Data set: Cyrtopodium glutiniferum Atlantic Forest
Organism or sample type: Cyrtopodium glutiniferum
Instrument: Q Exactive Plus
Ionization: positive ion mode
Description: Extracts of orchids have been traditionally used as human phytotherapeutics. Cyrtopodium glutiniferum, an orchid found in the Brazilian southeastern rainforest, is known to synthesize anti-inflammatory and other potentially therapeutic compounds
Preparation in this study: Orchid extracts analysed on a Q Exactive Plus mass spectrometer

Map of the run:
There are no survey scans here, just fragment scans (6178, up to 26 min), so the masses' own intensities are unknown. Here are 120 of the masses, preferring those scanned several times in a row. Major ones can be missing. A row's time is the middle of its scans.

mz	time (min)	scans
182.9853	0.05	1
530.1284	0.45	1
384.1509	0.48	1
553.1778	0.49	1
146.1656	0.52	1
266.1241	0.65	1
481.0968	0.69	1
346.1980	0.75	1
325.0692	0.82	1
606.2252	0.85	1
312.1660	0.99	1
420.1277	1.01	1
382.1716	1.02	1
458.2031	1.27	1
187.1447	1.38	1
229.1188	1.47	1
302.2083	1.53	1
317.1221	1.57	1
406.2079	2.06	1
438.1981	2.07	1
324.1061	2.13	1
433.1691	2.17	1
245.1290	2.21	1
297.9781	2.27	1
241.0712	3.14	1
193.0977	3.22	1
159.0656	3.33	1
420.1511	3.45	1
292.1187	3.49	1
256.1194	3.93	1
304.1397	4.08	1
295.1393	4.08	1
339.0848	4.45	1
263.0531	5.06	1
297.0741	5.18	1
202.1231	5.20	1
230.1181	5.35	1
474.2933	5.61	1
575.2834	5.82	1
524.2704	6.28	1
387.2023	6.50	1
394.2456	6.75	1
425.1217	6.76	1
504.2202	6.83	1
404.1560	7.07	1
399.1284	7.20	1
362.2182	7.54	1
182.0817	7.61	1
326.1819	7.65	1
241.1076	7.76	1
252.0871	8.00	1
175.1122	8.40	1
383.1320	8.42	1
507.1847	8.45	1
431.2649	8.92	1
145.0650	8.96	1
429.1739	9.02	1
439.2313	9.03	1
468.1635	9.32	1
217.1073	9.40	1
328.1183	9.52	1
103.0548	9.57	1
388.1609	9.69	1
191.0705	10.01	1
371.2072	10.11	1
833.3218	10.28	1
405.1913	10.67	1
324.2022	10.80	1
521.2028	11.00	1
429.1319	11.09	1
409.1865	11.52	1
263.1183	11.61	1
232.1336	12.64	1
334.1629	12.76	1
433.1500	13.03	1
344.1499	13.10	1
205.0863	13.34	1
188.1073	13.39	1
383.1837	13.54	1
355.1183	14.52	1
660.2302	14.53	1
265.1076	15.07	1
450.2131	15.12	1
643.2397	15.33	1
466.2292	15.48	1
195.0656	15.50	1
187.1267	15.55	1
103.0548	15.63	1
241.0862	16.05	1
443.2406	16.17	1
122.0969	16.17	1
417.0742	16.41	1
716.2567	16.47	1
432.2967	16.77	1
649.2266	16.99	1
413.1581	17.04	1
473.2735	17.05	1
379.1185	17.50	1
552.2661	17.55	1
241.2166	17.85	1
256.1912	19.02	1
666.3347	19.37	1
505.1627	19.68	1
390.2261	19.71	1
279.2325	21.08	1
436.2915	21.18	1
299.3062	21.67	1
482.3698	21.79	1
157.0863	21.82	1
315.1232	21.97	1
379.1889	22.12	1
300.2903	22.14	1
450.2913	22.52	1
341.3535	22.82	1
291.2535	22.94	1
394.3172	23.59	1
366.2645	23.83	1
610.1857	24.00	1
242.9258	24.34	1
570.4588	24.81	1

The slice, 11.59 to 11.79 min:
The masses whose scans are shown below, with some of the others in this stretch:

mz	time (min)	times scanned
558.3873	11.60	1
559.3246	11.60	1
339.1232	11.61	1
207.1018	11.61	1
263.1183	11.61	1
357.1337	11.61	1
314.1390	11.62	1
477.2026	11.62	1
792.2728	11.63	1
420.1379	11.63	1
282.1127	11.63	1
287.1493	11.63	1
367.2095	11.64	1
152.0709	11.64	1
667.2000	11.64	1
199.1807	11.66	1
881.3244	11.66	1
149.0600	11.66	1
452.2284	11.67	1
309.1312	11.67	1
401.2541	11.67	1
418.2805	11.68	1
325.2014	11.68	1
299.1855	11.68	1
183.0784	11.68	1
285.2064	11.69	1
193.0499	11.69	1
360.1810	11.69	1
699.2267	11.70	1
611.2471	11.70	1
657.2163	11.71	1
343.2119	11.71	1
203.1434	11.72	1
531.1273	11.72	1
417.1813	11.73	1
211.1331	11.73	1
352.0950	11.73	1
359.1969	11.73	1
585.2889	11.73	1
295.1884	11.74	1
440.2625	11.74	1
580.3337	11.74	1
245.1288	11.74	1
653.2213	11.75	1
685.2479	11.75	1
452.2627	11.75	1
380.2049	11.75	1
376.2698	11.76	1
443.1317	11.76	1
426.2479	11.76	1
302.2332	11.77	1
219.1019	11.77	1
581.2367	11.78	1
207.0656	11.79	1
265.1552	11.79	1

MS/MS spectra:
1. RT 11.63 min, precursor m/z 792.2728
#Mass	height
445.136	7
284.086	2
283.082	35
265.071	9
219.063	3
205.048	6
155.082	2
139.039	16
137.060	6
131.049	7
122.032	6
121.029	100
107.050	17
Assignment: Likely formula C37H42O18 ([M+NH4]+, ion C37H46NO18+).
Annotated peaks:
  445.136: C19H25O12+
  283.082: C13H15O7+
  139.039: C7H7O3+
  137.060: C8H9O2+
  131.049: C9H7O+
  121.029: C7H5O2+
  107.050: C7H7O+

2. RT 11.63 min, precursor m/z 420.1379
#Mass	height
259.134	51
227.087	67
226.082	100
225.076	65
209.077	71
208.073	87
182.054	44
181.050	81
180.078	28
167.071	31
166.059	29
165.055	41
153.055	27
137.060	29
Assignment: Formula C20H19F2N3O5 ([M+H]+), rings plus double bonds: 12. No structure assigned.
Annotated peaks:
  259.134: C16H19O3+ (loss of C4HF2N3O2)
  226.082: C12H12F2O2+•
  225.076: C11H13O5+ (loss of C9H7F2N3)
  209.077: C15H10F+
  182.054: C8H6F2N3+
  181.050: C9H9O4+
  167.071: C9H11O3+
  165.055: C9H9O3+
  153.055: C8H9O3+
  137.060: C8H9O2+

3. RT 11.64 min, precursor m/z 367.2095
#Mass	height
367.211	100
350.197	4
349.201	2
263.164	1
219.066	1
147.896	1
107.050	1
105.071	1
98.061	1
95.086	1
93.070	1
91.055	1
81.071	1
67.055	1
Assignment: Ion formula probably C18H32NaO6+.
Annotated peaks:
  367.211: precursor
  349.201: C18H30NaO5+ (loss of H2O)
  107.050: C7H7O+
  105.071: C8H9+
  95.086: C7H11+
  93.070: C7H9+
  91.055: C7H7+
  81.071: C6H9+
  67.055: C5H7+

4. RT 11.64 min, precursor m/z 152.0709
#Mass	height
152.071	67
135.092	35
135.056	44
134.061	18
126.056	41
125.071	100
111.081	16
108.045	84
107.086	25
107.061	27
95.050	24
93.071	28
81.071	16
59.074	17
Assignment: The ion is C8H10NO2+.

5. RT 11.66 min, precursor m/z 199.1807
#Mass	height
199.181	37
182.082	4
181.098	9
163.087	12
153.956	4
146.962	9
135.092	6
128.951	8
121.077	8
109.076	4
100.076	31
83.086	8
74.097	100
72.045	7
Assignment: Likely formula C11H22N2O ([M+H]+, ion C11H23N2O+). Likely class: Organic carbonic acids and derivatives.
Annotated peaks:
  199.181: precursor
  109.076: C6H9N2+
  100.076: C5H10NO+ (loss of C6H13N)
  83.086: C6H11+ (loss of C5H12N2O)
  74.097: C4H12N+ (loss of C7H11NO)
  72.045: C3H6NO+ (loss of C8H17N)
Possible structures for C11H22N2O [M+H]+ (probability):
  3-cyclohexyl-1,1-diethylurea, CCN(CC)C(=O)NC1CCCCC1 (0.17)
  3-(cyclopentylmethyl)-1,1-diethylurea, CCN(CC)C(=O)NCC1CCCC1 (0.05)
  none of these (0.78)

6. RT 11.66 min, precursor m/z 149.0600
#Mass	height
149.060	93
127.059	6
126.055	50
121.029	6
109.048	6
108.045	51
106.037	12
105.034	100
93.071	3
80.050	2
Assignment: The ion is C9H9O2+.

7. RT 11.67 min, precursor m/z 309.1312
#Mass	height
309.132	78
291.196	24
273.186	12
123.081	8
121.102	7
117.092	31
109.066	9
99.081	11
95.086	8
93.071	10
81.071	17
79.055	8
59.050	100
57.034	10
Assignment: Likely formula C14H22O6 ([M+Na]+, ion C14H22NaO6+). This ion alone may not settle the call.
Annotated peaks:
  309.132: precursor
  123.081: C8H11O+ (loss of C6H11NaO5)
  121.102: C9H13+ (loss of C5H9NaO6)
  117.092: C6H13O2+ (loss of C8H9NaO4)
  109.066: C7H9O+
  99.081: C6H11O+
  95.086: C7H11+
  93.071: C7H9+
  81.071: C6H9+
  79.055: C6H7+
  59.050: C3H7O+
  57.034: C3H5O+

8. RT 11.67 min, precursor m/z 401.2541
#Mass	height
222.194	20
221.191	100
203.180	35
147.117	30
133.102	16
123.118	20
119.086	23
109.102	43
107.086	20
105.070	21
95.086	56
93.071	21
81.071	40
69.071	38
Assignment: Likely formula C21H36O7 ([M+H]+, ion C21H37O7+).
Annotated peaks:
  221.191: C15H25O+ (loss of C6H12O6)
  203.180: C15H23+ (loss of C6H14O7)
  147.117: C11H15+
  133.102: C10H13+
  123.118: C9H15+
  119.086: C9H11+
  109.102: C8H13+
  107.086: C8H11+
  105.070: C8H9+
  95.086: C7H11+
  93.071: C7H9+
  81.071: C6H9+
  69.071: C5H9+

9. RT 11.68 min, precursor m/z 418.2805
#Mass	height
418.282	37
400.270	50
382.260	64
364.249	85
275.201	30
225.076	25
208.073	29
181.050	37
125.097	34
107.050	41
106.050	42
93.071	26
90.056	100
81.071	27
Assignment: Ion formula probably C21H40NO7+.
Annotated peaks:
  418.282: precursor
  400.270: C21H38NO6+ (loss of H2O)
  382.260: C21H36NO5+ (loss of 2 H2O)
  364.249: C21H34NO4+ (loss of 3 H2O)
  275.201: C18H27O2+
  225.076: C11H13O5+
  208.073: C11H12O4+•
  181.050: C9H9O4+
  125.097: C8H13O+
  107.050: C7H7O+
  106.050: C3H8NO3+
  93.071: C7H9+
  90.056: C3H8NO2+
  81.071: C6H9+

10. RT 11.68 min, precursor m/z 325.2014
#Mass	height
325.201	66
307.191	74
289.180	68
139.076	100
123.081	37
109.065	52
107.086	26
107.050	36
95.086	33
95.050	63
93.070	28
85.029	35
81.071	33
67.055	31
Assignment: The ion is C18H29O5+.
Annotated peaks:
  325.201: precursor
  139.076: C8H11O2+ (loss of C10H18O3)
  123.081: C8H11O+
  109.065: C7H9O+
  107.086: C8H11+
  107.050: C7H7O+
  95.086: C7H11+
  95.050: C6H7O+
  93.070: C7H9+
  85.029: C4H5O2+
  81.071: C6H9+
  67.055: C5H7+

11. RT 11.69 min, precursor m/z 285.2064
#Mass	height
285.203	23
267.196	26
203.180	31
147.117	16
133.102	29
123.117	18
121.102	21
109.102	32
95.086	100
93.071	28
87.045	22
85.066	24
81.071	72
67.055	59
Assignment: The ion is C16H29O4+.
Annotated peaks:
  267.196: C16H27O3+ (loss of H2O)
  203.180: C15H23+
  147.117: C11H15+
  133.102: C10H13+
  123.117: C9H15+ (loss of C7H14O4)
  121.102: C9H13+ (loss of C7H16O4)
  109.102: C8H13+ (loss of C8H16O4)
  95.086: C7H11+ (loss of C9H18O4)
  93.071: C7H9+ (loss of C9H20O4)
  87.045: C4H7O2+ (loss of C12H22O2)
  85.066: C5H9O+
  81.071: C6H9+
  67.055: C5H7+

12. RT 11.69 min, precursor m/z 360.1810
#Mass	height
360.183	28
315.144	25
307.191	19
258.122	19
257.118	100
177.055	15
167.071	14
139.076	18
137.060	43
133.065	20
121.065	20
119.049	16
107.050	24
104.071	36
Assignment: The ion is C20H26NO5+.
Annotated peaks:
  360.183: precursor
  257.118: C16H17O3+ (loss of C4H9NO2)
  177.055: C10H9O3+ (loss of C10H17NO2)
  167.071: C9H11O3+ (loss of C11H15NO2)
  139.076: C8H11O2+
  137.060: C8H9O2+
  133.065: C9H9O+
  121.065: C8H9O+
  119.049: C8H7O+
  107.050: C7H7O+
  104.071: C4H10NO2+

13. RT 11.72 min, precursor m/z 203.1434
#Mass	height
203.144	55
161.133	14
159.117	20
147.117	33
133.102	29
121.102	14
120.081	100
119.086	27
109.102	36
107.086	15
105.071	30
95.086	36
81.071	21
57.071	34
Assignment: Precursor loses C2H2O to 161.133. Fragments with one fitting formula: 161.133 C12H17+, 159.117 C12H15+, 147.117 C11H15+, 133.102 C10H13+, 121.102 C9H13+, 119.086 C9H11+, 109.102 C8H13+, 107.086 C8H11+, 105.071 C8H9+, 95.086 C7H11+, 81.071 C6H9+. No formula scored well. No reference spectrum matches.

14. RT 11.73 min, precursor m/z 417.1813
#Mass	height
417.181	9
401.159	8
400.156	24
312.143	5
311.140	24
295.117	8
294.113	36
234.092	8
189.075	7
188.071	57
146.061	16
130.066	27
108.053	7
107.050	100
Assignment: Likely formula C25H24N2O4 ([M+H]+, ion C25H25N2O4+).
Annotated peaks:
  417.181: precursor
  400.156: C25H22NO4+ (loss of NH3)
  311.140: C18H19N2O3+ (loss of C7H6O)
  294.113: C18H16NO3+ (loss of C7H9NO)
  234.092: C16H12NO+ (loss of C9H13NO3)
  188.071: C11H10NO2+
  146.061: C9H8NO+
  130.066: C9H8N+
  107.050: C7H7O+

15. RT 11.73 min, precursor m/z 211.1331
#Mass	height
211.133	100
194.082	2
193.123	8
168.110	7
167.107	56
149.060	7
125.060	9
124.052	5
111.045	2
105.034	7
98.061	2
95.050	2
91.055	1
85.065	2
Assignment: The ion is C12H19O3+.
Annotated peaks:
  211.133: precursor
  193.123: C12H17O2+ (loss of H2O)
  167.107: C10H15O2+ (loss of C2H4O)
  149.060: C9H9O2+
  125.060: C7H9O2+ (loss of C5H10O)
  105.034: C7H5O+
  85.065: C5H9O+ (loss of C7H10O2)

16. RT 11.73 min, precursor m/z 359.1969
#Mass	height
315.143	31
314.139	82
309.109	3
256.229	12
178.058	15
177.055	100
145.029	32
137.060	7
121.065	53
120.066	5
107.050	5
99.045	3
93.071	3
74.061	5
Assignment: Likely formula C20H23NO4 ([M+NH4]+, ion C20H27N2O4+). A better scan would help confirm this.
Annotated peaks:
  314.139: C18H20NO4+ (loss of C2H7N)
  177.055: C10H9O3+ (loss of C10H18N2O)
  145.029: C9H5O2+
  137.060: C8H9O2+
  121.065: C8H9O+
  120.066: C4H10NO3+
  107.050: C7H7O+
  74.061: C3H8NO+

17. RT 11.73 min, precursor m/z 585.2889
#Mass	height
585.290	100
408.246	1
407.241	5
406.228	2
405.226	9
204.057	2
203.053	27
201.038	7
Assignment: Likely formula C27H46O12 ([M+Na]+, ion C27H46NaO12+). Likely class: Prenol lipids.
Annotated peaks:
  585.290: precursor
  407.241: C21H36NaO6+ (loss of C6H10O6)
  405.226: C21H34NaO6+ (loss of C6H12O6)
  203.053: C6H12NaO6+
  201.038: C6H10NaO6+

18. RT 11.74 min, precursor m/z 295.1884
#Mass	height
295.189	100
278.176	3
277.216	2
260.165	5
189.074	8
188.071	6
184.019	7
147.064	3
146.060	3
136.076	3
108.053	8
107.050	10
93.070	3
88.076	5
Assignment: Fragments with one fitting formula: 93.070 C7H9+, 88.076 C4H10NO+. No formula scored well. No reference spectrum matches.

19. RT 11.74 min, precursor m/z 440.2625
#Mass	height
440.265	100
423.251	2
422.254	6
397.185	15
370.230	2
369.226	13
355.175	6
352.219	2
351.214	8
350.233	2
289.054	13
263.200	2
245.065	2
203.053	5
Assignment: Precursor loses H2O to 422.254. No formula scored well. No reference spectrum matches.

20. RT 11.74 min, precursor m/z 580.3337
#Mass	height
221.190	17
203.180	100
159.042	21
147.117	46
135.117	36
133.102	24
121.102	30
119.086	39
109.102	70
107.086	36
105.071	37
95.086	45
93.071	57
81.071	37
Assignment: Appears at about the same time as scan 17, and together they fit one molecule, C27H46O12, as [M+Na]+ there and [M+NH4]+ here. So this ion is probably C27H50NO12+.
Annotated peaks:
  221.190: C15H25O+
  203.180: C15H23+
  147.117: C11H15+
  135.117: C10H15+
  133.102: C10H13+
  121.102: C9H13+
  119.086: C9H11+
  109.102: C8H13+
  107.086: C8H11+
  105.071: C8H9+
  95.086: C7H11+
  93.071: C7H9+
  81.071: C6H9+

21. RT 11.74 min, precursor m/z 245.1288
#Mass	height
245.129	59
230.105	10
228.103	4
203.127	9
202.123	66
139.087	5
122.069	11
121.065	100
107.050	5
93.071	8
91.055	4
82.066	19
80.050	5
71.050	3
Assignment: The ion is C14H17N2O2+.
Annotated peaks:
  245.129: precursor
  202.123: C13H16NO+ (loss of HNCO)
  139.087: C7H11N2O+ (loss of C7H6O)
  121.065: C8H9O+ (loss of C6H8N2O)
  107.050: C7H7O+ (loss of C7H10N2O)
  93.071: C7H9+ (loss of C7H8N2O2)
  82.066: C5H8N+ (loss of C9H9NO2)
  80.050: C5H6N+ (loss of C9H11NO2)
Possible structures for C14H16N2O2 [M+H]+ (probability):
  N-[2-(4-hydroxyphenyl)ethyl]-1-methylpyrrole-2-carboxamide, Cn1cccc1C(=O)NCCc1ccc(O)cc1 (0.05)
  1-[2-(4-hydroxyphenyl)ethyl]-4H-pyridine-3-carboxamide, NC(=O)C1=CN(CCc2ccc(O)cc2)C=CC1 (0.05)
  none of these (0.90)

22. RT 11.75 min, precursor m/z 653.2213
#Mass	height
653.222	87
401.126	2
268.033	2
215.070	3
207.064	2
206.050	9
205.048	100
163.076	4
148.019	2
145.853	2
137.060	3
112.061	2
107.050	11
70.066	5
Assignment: Likely formula C32H38O13 ([M+Na]+, ion C32H38NaO13+).
Annotated peaks:
  653.222: precursor
  205.048: C9H10NaO4+
  163.076: C10H11O2+
  107.050: C7H7O+

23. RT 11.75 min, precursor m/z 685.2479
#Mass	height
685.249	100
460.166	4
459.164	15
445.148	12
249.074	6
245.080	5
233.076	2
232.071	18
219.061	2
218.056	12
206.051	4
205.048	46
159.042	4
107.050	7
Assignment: Likely formula C33H42O14 ([M+Na]+, ion C33H42NaO14+).
Annotated peaks:
  685.249: precursor
  459.164: C22H28NaO9+
  445.148: C21H26NaO9+
  249.074: C11H14NaO5+
  245.080: C12H14NaO4+
  232.071: C11H13NaO4+•
  218.056: C10H11NaO4+•
  205.048: C9H10NaO4+
  159.042: C8H8NaO2+
  107.050: C7H7O+

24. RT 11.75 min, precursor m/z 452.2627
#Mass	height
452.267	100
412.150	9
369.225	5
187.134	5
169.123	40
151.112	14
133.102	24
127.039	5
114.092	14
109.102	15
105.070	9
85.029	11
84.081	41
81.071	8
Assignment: Fragments with one fitting formula: 151.112 C10H15O+, 133.102 C10H13+, 127.039 C6H7O3+, 114.092 C6H12NO+, 109.102 C8H13+, 105.070 C8H9+, 85.029 C4H5O2+, 84.081 C5H10N+. Possible markers: 84.081 (lysine or pipecolate immonium). Ranked ion formulas (unconfirmed): C22H39NNaO7+, score 0.36. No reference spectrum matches.

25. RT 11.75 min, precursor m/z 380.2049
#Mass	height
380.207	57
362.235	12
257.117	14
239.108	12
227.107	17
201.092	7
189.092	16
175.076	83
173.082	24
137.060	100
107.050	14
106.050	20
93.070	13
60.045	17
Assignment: Likely formula C18H31NO6 ([M+Na]+, ion C18H31NNaO6+). This ion alone may not settle the call.
Annotated peaks:
  380.207: precursor
  239.108: C16H15O2+
  227.107: C15H15O2+
  201.092: C13H13O2+
  189.092: C12H13O2+
  175.076: C11H11O2+
  173.082: C8H13O4+
  137.060: C8H9O2+
  107.050: C7H7O+
  106.050: C3H8NO3+
  93.070: C7H9+
  60.045: C2H6NO+

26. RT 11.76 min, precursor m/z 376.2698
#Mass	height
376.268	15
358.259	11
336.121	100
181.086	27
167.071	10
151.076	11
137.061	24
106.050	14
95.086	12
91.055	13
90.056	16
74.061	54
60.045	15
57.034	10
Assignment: Precursor loses H2O to 358.259. Fragments with one fitting formula: 167.071 C9H11O3+, 137.061 C8H9O2+, 106.050 C3H8NO3+, 95.086 C7H11+, 91.055 C7H7+, 90.056 C3H8NO2+, 74.061 C3H8NO+, 60.045 C2H6NO+, 57.034 C3H5O+. No formula scored well. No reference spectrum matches.

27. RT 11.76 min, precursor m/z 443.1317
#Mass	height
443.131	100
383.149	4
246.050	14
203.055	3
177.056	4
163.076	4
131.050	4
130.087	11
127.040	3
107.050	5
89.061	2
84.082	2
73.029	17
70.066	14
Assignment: Fragments with one fitting formula: 130.087 C6H12NO2+, 127.040 C6H7O3+, 107.050 C7H7O+, 84.082 C5H10N+. No formula scored well. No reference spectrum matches.

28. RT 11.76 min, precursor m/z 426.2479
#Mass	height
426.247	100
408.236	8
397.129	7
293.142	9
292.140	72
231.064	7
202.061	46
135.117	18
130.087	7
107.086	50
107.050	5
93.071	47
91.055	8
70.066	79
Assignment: Fragments with one fitting formula: 135.117 C10H15+, 130.087 C6H12NO2+, 107.086 C8H11+, 107.050 C7H7O+, 93.071 C7H9+, 91.055 C7H7+, 70.066 C4H8N+. Possible markers: 70.066 (proline immonium). No formula scored well. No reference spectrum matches.

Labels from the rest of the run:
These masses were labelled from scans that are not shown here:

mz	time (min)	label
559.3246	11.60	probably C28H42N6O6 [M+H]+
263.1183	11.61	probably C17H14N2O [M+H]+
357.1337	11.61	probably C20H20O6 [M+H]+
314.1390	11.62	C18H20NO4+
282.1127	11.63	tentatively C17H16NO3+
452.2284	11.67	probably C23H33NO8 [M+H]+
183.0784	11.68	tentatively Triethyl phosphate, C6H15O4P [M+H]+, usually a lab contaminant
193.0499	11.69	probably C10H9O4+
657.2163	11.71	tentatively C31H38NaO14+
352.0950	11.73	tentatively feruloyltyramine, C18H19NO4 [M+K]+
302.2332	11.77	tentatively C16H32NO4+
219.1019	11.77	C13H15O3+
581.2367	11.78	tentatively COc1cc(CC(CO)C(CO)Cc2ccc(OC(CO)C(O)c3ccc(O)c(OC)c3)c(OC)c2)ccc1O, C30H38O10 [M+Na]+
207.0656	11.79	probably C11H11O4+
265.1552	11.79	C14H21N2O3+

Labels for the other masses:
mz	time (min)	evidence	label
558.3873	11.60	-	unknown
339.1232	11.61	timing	probably [M+H-H2O]+ of the molecule that gives 357.1337 (C20H20O6)
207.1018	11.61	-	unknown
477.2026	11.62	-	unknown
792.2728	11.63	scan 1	probably C37H42O18 [M+NH4]+
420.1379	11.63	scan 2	probably C20H19F2N3O5 [M+H]+
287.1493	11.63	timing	probably [M+H]+ of the molecule that gives 309.1312 (C14H22O6)
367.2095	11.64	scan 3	tentatively C18H32NaO6+
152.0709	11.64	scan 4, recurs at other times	probably C8H10NO2+ (perhaps background, or a peak's tail)
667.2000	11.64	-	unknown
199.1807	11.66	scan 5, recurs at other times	probably C11H22N2O [M+H]+ (perhaps background, or a peak's tail)
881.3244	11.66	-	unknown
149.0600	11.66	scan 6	probably C9H9O2+
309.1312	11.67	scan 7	probably C14H22O6 [M+Na]+
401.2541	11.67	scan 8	probably C21H36O7 [M+H]+
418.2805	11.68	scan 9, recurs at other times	tentatively C21H40NO7+ (perhaps background, or a peak's tail)
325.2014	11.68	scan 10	C18H29O5+
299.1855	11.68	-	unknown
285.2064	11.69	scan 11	C16H29O4+
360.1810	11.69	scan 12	C20H26NO5+
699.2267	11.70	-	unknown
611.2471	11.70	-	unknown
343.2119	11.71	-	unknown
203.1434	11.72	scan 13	unknown
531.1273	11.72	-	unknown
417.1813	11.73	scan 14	probably C25H24N2O4 [M+H]+
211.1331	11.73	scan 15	C12H19O3+
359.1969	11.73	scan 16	probably C20H23NO4 [M+NH4]+
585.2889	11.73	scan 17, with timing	probably [M+Na]+ of the molecule that gives 580.3337 (C27H46O12)
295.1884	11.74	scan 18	unknown
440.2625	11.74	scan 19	unknown
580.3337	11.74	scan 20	probably C27H46O12 [M+NH4]+
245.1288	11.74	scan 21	C14H17N2O2+
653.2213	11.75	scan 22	probably C32H38O13 [M+Na]+
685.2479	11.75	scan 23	probably C33H42O14 [M+Na]+
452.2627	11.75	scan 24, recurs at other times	unknown (perhaps background, or a peak's tail)
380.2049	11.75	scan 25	probably C18H31NO6 [M+Na]+
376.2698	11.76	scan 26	unknown
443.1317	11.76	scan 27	unknown
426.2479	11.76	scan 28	unknown

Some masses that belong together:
- At 11.61 min, 2 masses probably come from one molecule, C20H20O6: 357.1337 [M+H]+ and 339.1232 [M+H-H2O]+.
- At 11.67 min, 2 masses probably come from one molecule, C14H22O6: 309.1312 [M+Na]+ and 287.1493 [M+H]+.
- At 11.74 min, 2 masses probably come from one molecule, C27H46O12: 580.3337 [M+NH4]+ and 585.2889 [M+Na]+.